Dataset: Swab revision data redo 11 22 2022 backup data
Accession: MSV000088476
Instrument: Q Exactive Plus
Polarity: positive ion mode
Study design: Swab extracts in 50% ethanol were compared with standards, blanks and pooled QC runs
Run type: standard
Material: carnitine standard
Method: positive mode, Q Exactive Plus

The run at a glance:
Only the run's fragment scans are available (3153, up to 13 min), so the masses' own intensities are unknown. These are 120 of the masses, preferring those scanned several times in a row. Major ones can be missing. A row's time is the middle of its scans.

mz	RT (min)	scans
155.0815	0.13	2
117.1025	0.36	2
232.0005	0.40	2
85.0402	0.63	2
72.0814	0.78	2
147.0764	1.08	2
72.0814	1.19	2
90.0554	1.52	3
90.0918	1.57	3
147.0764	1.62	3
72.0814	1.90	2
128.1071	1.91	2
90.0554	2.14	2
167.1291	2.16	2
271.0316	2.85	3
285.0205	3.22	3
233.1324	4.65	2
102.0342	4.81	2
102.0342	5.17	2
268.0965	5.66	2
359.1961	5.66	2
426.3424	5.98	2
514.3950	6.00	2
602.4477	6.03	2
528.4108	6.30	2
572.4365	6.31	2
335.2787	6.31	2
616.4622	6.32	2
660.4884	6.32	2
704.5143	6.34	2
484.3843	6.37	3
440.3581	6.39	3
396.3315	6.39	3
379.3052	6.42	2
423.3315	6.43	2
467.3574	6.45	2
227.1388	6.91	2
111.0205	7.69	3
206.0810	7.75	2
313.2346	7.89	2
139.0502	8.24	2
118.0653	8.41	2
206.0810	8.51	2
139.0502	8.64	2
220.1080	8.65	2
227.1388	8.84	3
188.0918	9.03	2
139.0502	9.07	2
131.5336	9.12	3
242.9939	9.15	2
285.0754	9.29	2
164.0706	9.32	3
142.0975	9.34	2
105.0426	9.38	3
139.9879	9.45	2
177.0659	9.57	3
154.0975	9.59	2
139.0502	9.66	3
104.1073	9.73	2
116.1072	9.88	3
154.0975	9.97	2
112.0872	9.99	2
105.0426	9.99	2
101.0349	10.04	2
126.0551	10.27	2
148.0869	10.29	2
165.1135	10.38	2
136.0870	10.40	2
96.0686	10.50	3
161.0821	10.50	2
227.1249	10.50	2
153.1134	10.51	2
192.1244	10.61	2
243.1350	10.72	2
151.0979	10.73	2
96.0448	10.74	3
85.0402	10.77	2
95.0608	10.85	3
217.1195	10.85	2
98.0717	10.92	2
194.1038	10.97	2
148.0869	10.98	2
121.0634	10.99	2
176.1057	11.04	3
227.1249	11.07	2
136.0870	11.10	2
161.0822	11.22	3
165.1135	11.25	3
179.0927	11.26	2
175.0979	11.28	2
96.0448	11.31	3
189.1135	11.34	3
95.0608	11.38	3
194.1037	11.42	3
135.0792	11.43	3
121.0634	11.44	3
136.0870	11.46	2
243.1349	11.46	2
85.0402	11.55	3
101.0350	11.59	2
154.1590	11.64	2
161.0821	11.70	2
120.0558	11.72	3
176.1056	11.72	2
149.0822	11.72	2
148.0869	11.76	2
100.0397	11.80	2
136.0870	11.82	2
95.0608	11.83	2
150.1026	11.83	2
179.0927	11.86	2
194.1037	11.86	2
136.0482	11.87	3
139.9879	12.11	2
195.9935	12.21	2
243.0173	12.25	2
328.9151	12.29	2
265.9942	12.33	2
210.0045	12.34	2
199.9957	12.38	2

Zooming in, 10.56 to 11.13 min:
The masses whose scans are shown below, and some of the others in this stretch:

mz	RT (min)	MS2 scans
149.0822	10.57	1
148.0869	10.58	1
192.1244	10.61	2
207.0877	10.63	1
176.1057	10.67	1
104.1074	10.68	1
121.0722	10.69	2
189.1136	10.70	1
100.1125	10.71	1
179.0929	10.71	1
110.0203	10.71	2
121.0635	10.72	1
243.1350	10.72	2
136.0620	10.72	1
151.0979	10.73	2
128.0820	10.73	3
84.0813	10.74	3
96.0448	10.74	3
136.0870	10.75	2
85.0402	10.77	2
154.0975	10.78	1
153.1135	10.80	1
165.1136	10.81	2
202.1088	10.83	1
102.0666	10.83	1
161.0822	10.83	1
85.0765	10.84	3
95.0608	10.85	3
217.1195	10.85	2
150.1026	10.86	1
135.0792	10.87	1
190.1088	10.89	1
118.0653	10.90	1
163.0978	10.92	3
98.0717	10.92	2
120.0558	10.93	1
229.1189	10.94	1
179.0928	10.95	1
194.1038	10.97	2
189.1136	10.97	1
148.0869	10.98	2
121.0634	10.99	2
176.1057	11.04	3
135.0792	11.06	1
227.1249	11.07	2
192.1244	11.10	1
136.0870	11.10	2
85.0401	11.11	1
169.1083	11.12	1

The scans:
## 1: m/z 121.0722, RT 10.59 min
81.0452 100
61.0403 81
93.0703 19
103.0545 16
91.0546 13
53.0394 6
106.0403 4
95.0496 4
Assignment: Possibly a dimer of the ion at 61.0403. Formula: undetermined. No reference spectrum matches.

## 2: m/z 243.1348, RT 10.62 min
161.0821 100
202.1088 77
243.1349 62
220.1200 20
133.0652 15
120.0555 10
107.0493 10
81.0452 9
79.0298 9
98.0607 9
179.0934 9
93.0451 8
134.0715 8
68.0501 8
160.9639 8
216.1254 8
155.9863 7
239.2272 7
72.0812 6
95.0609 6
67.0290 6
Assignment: Small ions: 134.0715 C7H8N3+, 120.0555 C6H6N3+, 107.0493 C7H7O+, 98.0607 C5H8NO+, 95.0609 C5H7N2+, 93.0451 C5H5N2+, 81.0452 C4H5N2+, 72.0812 C4H10N+, 68.0501 C4H6N+, 67.0290 C3H3N2+. Candidate ion formulas, none certain: C12H15N6+ 0.44. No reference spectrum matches.

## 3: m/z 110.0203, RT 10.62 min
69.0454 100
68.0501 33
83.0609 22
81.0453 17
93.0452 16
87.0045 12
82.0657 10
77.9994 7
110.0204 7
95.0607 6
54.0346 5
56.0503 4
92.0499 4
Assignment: Small ions: 54.0346 C3H4N+. Formula: undetermined. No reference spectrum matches.

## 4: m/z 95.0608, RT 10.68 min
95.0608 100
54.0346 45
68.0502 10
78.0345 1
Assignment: Ion formula C5H7N2+; adduct and structure open.
Assigned peaks:
- 95.0608: precursor
- 68.0502: C4H6N+ (HCN lost)
- 54.0346: C3H4N+ (C2H3N lost)

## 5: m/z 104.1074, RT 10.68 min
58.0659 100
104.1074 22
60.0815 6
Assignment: Ion formula C5H14NO+; adduct and structure open. Likely class: Organonitrogen compounds.
Assigned peaks:
- 104.1074: precursor
- 60.0815: C3H10N+ (C2H4O lost)
- 58.0659: C3H8N+ (C2H6O lost)

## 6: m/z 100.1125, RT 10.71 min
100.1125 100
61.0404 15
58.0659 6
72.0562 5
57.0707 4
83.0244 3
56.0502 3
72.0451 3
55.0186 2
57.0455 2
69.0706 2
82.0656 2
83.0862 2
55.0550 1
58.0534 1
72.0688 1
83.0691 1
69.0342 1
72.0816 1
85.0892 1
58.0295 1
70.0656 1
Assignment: Best ion formula, uncertain: C6H14N+.

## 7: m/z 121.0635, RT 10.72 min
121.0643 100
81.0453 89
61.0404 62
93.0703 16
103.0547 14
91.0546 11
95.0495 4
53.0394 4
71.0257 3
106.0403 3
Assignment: Small ions: 103.0547 C8H7+, 93.0703 C7H9+, 91.0546 C7H7+, 81.0453 C4H5N2+. Formula: undetermined. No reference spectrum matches.

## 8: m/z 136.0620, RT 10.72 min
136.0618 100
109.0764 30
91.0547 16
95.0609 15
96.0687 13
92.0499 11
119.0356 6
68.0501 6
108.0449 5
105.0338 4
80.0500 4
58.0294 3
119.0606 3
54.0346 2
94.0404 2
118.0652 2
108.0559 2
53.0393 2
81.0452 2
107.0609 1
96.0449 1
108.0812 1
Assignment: Ion formula C5H6N5+; adduct and structure open.

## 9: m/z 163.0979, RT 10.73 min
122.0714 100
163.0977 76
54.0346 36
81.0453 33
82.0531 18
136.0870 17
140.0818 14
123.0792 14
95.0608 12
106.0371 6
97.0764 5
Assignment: Ion formula C8H11N4+; adduct and structure open.
Assigned peaks:
- 163.0977: precursor
- 136.0870: C7H10N3+ (HCN lost)
- 123.0792: C6H9N3+•
- 122.0714: C6H8N3+ (C2H3N lost)
- 97.0764: C5H9N2+ (C3H2N2 lost)
- 95.0608: C5H7N2+ (C3H4N2 lost)
- 81.0453: C4H5N2+ (C4H6N2 lost)
- 54.0346: C3H4N+

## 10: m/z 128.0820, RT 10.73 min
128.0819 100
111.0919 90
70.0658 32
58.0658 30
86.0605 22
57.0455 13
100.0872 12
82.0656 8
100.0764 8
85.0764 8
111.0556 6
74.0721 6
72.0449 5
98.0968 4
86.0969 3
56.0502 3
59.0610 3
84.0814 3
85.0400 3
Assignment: Best ion formula, uncertain: C5H10N3O+.
Assigned peaks:
- 128.0819: precursor
- 111.0556: C5H7N2O+ (NH3 lost)
- 100.0872: C4H10N3+ (CO lost)
- 86.0605: C4H8NO+ (CH2N2 lost)
- 85.0764: C4H9N2+ (HNCO lost)
- 72.0449: C3H6NO+ (C2H4N2 lost)
- 70.0658: C4H8N+ (CH2N2O lost)
- 58.0658: C3H8N+ (C2H2N2O lost)
- 57.0455: C2H5N2+ (C3H5NO lost)

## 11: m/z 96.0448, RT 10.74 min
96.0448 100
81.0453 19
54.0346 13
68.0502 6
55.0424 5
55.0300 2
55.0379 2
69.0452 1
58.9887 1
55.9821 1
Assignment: Best ion formula, uncertain: C5H6NO+. This spectrum alone may not be enough to confirm it.
Assigned peaks:
- 96.0448: precursor
- 68.0502: C4H6N+ (CO lost)
- 54.0346: C3H4N+ (C2H2O lost)

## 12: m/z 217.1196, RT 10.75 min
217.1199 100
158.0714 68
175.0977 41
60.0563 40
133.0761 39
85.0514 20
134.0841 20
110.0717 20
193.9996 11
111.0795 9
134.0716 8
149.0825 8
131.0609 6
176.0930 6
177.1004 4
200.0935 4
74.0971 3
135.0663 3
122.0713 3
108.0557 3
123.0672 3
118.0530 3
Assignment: Ion C10H13N6+, likely [M+H]+ of C10H12N6; structure open.
Chance of each structure for C10H12N6 [M+H]+:
- 2-N-(4-methylphenyl)-1,3,5-triazine-2,4,6-triamine, Cc1ccc(Nc2nc(N)nc(N)n2)cc1: 10%
- 2-N-(3-methylphenyl)-1,3,5-triazine-2,4,6-triamine, Cc1cccc(Nc2nc(N)nc(N)n2)c1: 4%
- something else: 86%
Assigned peaks:
- 217.1199: precursor
- 200.0935: C10H10N5+ (NH3 lost)
- 176.0930: C8H10N5+ (C2H3N lost)
- 175.0977: C9H11N4+ (CH2N2 lost)
- 158.0714: C9H8N3+ (CH5N3 lost)
- 149.0825: C7H9N4+ (C3H4N2 lost)
- 135.0663: C6H7N4+ (C4H6N2 lost)
- 134.0841: C8H10N2+•
- 134.0716: C7H8N3+ (C3H5N3 lost)
- 133.0761: C8H9N2+ (C2H4N4 lost)
- 131.0609: C8H7N2+ (C2H6N4 lost)
- 123.0672: C5H7N4+ (C5H6N2 lost)
- 122.0713: C6H8N3+ (C4H5N3 lost)
- 110.0717: C5H8N3+
- 108.0557: C5H6N3+

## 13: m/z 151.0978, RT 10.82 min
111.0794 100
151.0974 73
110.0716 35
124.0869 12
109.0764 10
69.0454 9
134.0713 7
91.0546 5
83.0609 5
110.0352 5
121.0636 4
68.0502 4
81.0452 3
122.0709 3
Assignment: Ion formula C7H11N4+; adduct and structure open.
Assigned peaks:
- 151.0974: precursor
- 134.0713: C7H8N3+ (NH3 lost)
- 124.0869: C6H10N3+ (HCN lost)
- 110.0716: C5H8N3+ (C2H3N lost)
- 109.0764: C6H9N2+ (CH2N2 lost)
- 83.0609: C4H7N2+ (C3H4N2 lost)
- 69.0454: C3H5N2+ (C4H6N2 lost)

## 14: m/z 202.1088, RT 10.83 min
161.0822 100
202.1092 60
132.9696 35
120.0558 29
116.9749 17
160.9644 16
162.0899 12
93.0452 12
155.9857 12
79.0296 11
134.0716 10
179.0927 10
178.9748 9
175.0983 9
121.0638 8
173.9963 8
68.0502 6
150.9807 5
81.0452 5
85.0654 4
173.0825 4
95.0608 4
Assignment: Ion formula C10H12N5+; adduct and structure open. Another ion of the same compound would help confirm this.
Assigned peaks:
- 202.1092: precursor
- 175.0983: C9H11N4+ (HCN lost)
- 162.0899: C8H10N4+•
- 161.0822: C8H9N4+ (C2H3N lost)
- 134.0716: C7H8N3+ (C3H4N2 lost)
- 120.0558: C6H6N3+ (C4H6N2 lost)
- 93.0452: C5H5N2+
- 81.0452: C4H5N2+
- 79.0296: C4H3N2+
- 68.0502: C4H6N+

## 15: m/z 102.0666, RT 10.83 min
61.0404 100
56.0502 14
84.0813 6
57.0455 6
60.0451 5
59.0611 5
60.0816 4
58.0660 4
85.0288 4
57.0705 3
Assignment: Best ion formula, uncertain: C3H8N3O+.
Assigned peaks:
- 60.0451: C2H6NO+ (CH2N2 lost)
- 59.0611: C2H7N2+ (HNCO lost)
- 57.0455: C2H5N2+ (CH3NO lost)

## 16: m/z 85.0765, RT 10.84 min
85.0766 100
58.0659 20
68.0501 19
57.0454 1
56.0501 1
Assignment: Ion C4H9N2+, likely [M+H]+ of C4H8N2; structure open.
Chance of each structure for C4H8N2 [M+H]+:
- 4-aminobutanenitrile, N#CCCCN: 6%
- 2-methylpropane-1,3-diimine, CC(C=N)C=N: 4%
- something else: 90%
Assigned peaks:
- 85.0766: precursor
- 68.0501: C4H6N+ (NH3 lost)
- 58.0659: C3H8N+ (HCN lost)
- 57.0454: C2H5N2+ (C2H4 lost)
- 56.0501: C3H6N+ (CH3N lost)

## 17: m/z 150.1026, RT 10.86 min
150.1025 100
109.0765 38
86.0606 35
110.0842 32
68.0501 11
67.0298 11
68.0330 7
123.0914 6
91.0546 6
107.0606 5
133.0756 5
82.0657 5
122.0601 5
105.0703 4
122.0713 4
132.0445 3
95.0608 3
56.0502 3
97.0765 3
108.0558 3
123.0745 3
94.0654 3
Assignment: Ion formula C8H12N3+; adduct and structure open.
Assigned peaks:
- 150.1025: precursor
- 133.0756: C8H9N2+ (NH3 lost)
- 123.0914: C7H11N2+ (HCN lost)
- 122.0713: C6H8N3+ (C2H4 lost)
- 109.0765: C6H9N2+ (C2H3N lost)
- 108.0558: C5H6N3+ (C3H6 lost)
- 107.0606: C6H7N2+ (C2H5N lost)
- 97.0765: C5H9N2+ (C3H3N lost)
- 95.0608: C5H7N2+ (C3H5N lost)
- 94.0654: C6H8N+ (C2H4N2 lost)
- 91.0546: C7H7+ (CH5N3 lost)
- 82.0657: C5H8N+ (C3H4N2 lost)
- 68.0501: C4H6N+ (C4H6N2 lost)
- 67.0298: C3H3N2+ (C5H9N lost)
- 56.0502: C3H6N+ (C5H6N2 lost)

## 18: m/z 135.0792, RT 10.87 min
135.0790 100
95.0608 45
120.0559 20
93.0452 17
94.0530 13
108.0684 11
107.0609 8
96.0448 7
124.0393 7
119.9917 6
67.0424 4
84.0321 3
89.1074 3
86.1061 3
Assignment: Losses from the precursor: HCN to 108.0684. Small ions: 120.0559 C6H6N3+, 107.0609 C6H7N2+, 95.0608 C5H7N2+, 93.0452 C5H5N2+. Formula: undetermined. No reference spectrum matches.

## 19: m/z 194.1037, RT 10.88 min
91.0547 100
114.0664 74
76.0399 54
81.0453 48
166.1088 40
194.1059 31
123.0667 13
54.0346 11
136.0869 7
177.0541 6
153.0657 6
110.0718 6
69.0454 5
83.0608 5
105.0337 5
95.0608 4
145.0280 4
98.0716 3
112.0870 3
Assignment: Best ion formula, uncertain: C8H12N5O+. This spectrum alone may not be enough to confirm it.
Assigned peaks:
- 194.1059: precursor
- 166.1088: C7H12N5+ (CO lost)
- 136.0869: C7H10N3+ (CH2N2O lost)
- 123.0667: C5H7N4+ (C3H5NO lost)
- 114.0664: C4H8N3O+ (C4H4N2 lost)
- 110.0718: C5H8N3+ (C3H4N2O lost)
- 95.0608: C5H7N2+ (C3H5N3O lost)
- 83.0608: C4H7N2+
- 81.0453: C4H5N2+
- 69.0454: C3H5N2+
- 54.0346: C3H4N+

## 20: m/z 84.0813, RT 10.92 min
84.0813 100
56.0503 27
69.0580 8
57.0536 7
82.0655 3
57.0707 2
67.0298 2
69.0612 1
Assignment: Ion C5H10N+, likely [M+H]+ of C5H9N; structure open.
Assigned peaks:
- 84.0813: precursor
- 57.0707: C4H9+ (HCN lost)
- 56.0503: C3H6N+ (C2H4 lost)

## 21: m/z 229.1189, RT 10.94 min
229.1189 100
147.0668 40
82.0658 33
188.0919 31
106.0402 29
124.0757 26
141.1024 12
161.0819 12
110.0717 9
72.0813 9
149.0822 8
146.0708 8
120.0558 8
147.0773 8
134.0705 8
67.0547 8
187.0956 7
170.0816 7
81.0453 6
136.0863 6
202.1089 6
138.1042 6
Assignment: Best ion formula, uncertain: C11H13N6+. Another ion of the same compound would help confirm this.
Assigned peaks:
- 229.1189: precursor
- 202.1089: C10H12N5+ (HCN lost)
- 161.0819: C8H9N4+ (C3H4N2 lost)
- 149.0822: C7H9N4+ (C4H4N2 lost)
- 147.0668: C7H7N4+ (C4H6N2 lost)
- 146.0708: C8H8N3+ (C3H5N3 lost)
- 136.0863: C7H10N3+ (C4H3N3 lost)
- 134.0705: C7H8N3+ (C4H5N3 lost)
- 120.0558: C6H6N3+
- 110.0717: C5H8N3+
- 106.0402: C5H4N3+
- 82.0658: C5H8N+
- 81.0453: C4H5N2+
- 67.0547: C5H7+

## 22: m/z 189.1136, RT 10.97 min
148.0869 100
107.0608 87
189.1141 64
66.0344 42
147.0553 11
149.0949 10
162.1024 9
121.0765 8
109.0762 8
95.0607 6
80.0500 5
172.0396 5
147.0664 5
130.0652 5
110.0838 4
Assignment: Ion formula C10H13N4+; adduct and structure open.
Assigned peaks:
- 189.1141: precursor
- 162.1024: C9H12N3+ (HCN lost)
- 148.0869: C8H10N3+ (C2H3N lost)
- 147.0664: C7H7N4+ (C3H6 lost)
- 130.0652: C9H8N+ (CH5N3 lost)
- 121.0765: C7H9N2+ (C3H4N2 lost)
- 109.0762: C6H9N2+ (C4H4N2 lost)
- 107.0608: C6H7N2+ (C4H6N2 lost)
- 95.0607: C5H7N2+ (C5H6N2 lost)
- 80.0500: C5H6N+
- 66.0344: C4H4N+

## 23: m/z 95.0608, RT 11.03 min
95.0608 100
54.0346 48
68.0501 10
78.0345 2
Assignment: Ion formula C5H7N2+; adduct and structure open.
Assigned peaks:
- 95.0608: precursor
- 68.0501: C4H6N+ (HCN lost)
- 54.0346: C3H4N+ (C2H3N lost)

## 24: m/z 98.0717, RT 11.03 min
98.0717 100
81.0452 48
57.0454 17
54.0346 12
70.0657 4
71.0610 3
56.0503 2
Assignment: Ion formula C4H8N3+; adduct and structure open.
Assigned peaks:
- 98.0717: precursor
- 81.0452: C4H5N2+ (NH3 lost)
- 71.0610: C3H7N2+ (HCN lost)
- 57.0454: C2H5N2+ (C2H3N lost)
- 56.0503: C3H6N+ (CH2N2 lost)
- 54.0346: C3H4N+ (CH4N2 lost)

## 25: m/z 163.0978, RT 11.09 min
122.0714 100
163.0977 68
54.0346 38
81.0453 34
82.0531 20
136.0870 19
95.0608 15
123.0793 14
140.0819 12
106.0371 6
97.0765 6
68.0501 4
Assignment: Ion formula C8H11N4+; adduct and structure open.
Assigned peaks:
- 163.0977: precursor
- 136.0870: C7H10N3+ (HCN lost)
- 123.0793: C6H9N3+•
- 122.0714: C6H8N3+ (C2H3N lost)
- 97.0765: C5H9N2+ (C3H2N2 lost)
- 95.0608: C5H7N2+ (C3H4N2 lost)
- 81.0453: C4H5N2+ (C4H6N2 lost)
- 54.0346: C3H4N+

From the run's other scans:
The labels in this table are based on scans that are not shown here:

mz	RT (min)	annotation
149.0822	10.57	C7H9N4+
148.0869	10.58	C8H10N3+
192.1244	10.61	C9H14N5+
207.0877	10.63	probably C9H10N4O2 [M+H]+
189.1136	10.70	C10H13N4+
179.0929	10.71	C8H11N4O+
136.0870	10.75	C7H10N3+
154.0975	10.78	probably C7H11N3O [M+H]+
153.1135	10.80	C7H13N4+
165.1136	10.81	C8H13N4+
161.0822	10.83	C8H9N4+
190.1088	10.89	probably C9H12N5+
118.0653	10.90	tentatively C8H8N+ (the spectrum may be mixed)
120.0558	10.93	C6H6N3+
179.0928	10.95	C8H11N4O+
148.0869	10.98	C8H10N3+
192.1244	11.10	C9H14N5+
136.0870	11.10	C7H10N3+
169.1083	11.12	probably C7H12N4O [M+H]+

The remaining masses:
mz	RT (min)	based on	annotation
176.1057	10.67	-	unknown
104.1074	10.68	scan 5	C5H14NO+
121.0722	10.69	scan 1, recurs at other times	unknown (perhaps background, or a peak's tail)
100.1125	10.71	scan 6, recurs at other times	tentatively C6H14N+ (perhaps background, or a peak's tail)
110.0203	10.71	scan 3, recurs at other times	unknown (perhaps background, or a peak's tail)
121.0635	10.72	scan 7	unknown
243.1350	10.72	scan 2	unknown
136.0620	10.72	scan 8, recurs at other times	probably C5H6N5+ (perhaps background, or a peak's tail)
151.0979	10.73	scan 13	C7H11N4+
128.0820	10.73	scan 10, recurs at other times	tentatively C5H10N3O+ (perhaps background, or a peak's tail)
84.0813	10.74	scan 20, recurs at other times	probably C5H9N [M+H]+ (perhaps background, or a peak's tail)
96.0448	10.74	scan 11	tentatively C5H6NO+
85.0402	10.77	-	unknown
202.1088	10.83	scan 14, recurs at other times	probably C10H12N5+ (perhaps background, or a peak's tail)
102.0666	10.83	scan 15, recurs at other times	tentatively C3H8N3O+ (perhaps background, or a peak's tail)
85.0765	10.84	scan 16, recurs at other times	probably C4H8N2 [M+H]+ (perhaps background, or a peak's tail)
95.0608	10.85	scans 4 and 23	C5H7N2+
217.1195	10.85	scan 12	probably C10H12N6 [M+H]+
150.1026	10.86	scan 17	C8H12N3+
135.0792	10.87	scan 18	unknown
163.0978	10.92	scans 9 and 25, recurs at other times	C8H11N4+ (perhaps background, or a peak's tail)
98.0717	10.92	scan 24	C4H8N3+
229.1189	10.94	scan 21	tentatively C11H13N6+
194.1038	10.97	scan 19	tentatively C8H12N5O+
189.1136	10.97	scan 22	C10H13N4+
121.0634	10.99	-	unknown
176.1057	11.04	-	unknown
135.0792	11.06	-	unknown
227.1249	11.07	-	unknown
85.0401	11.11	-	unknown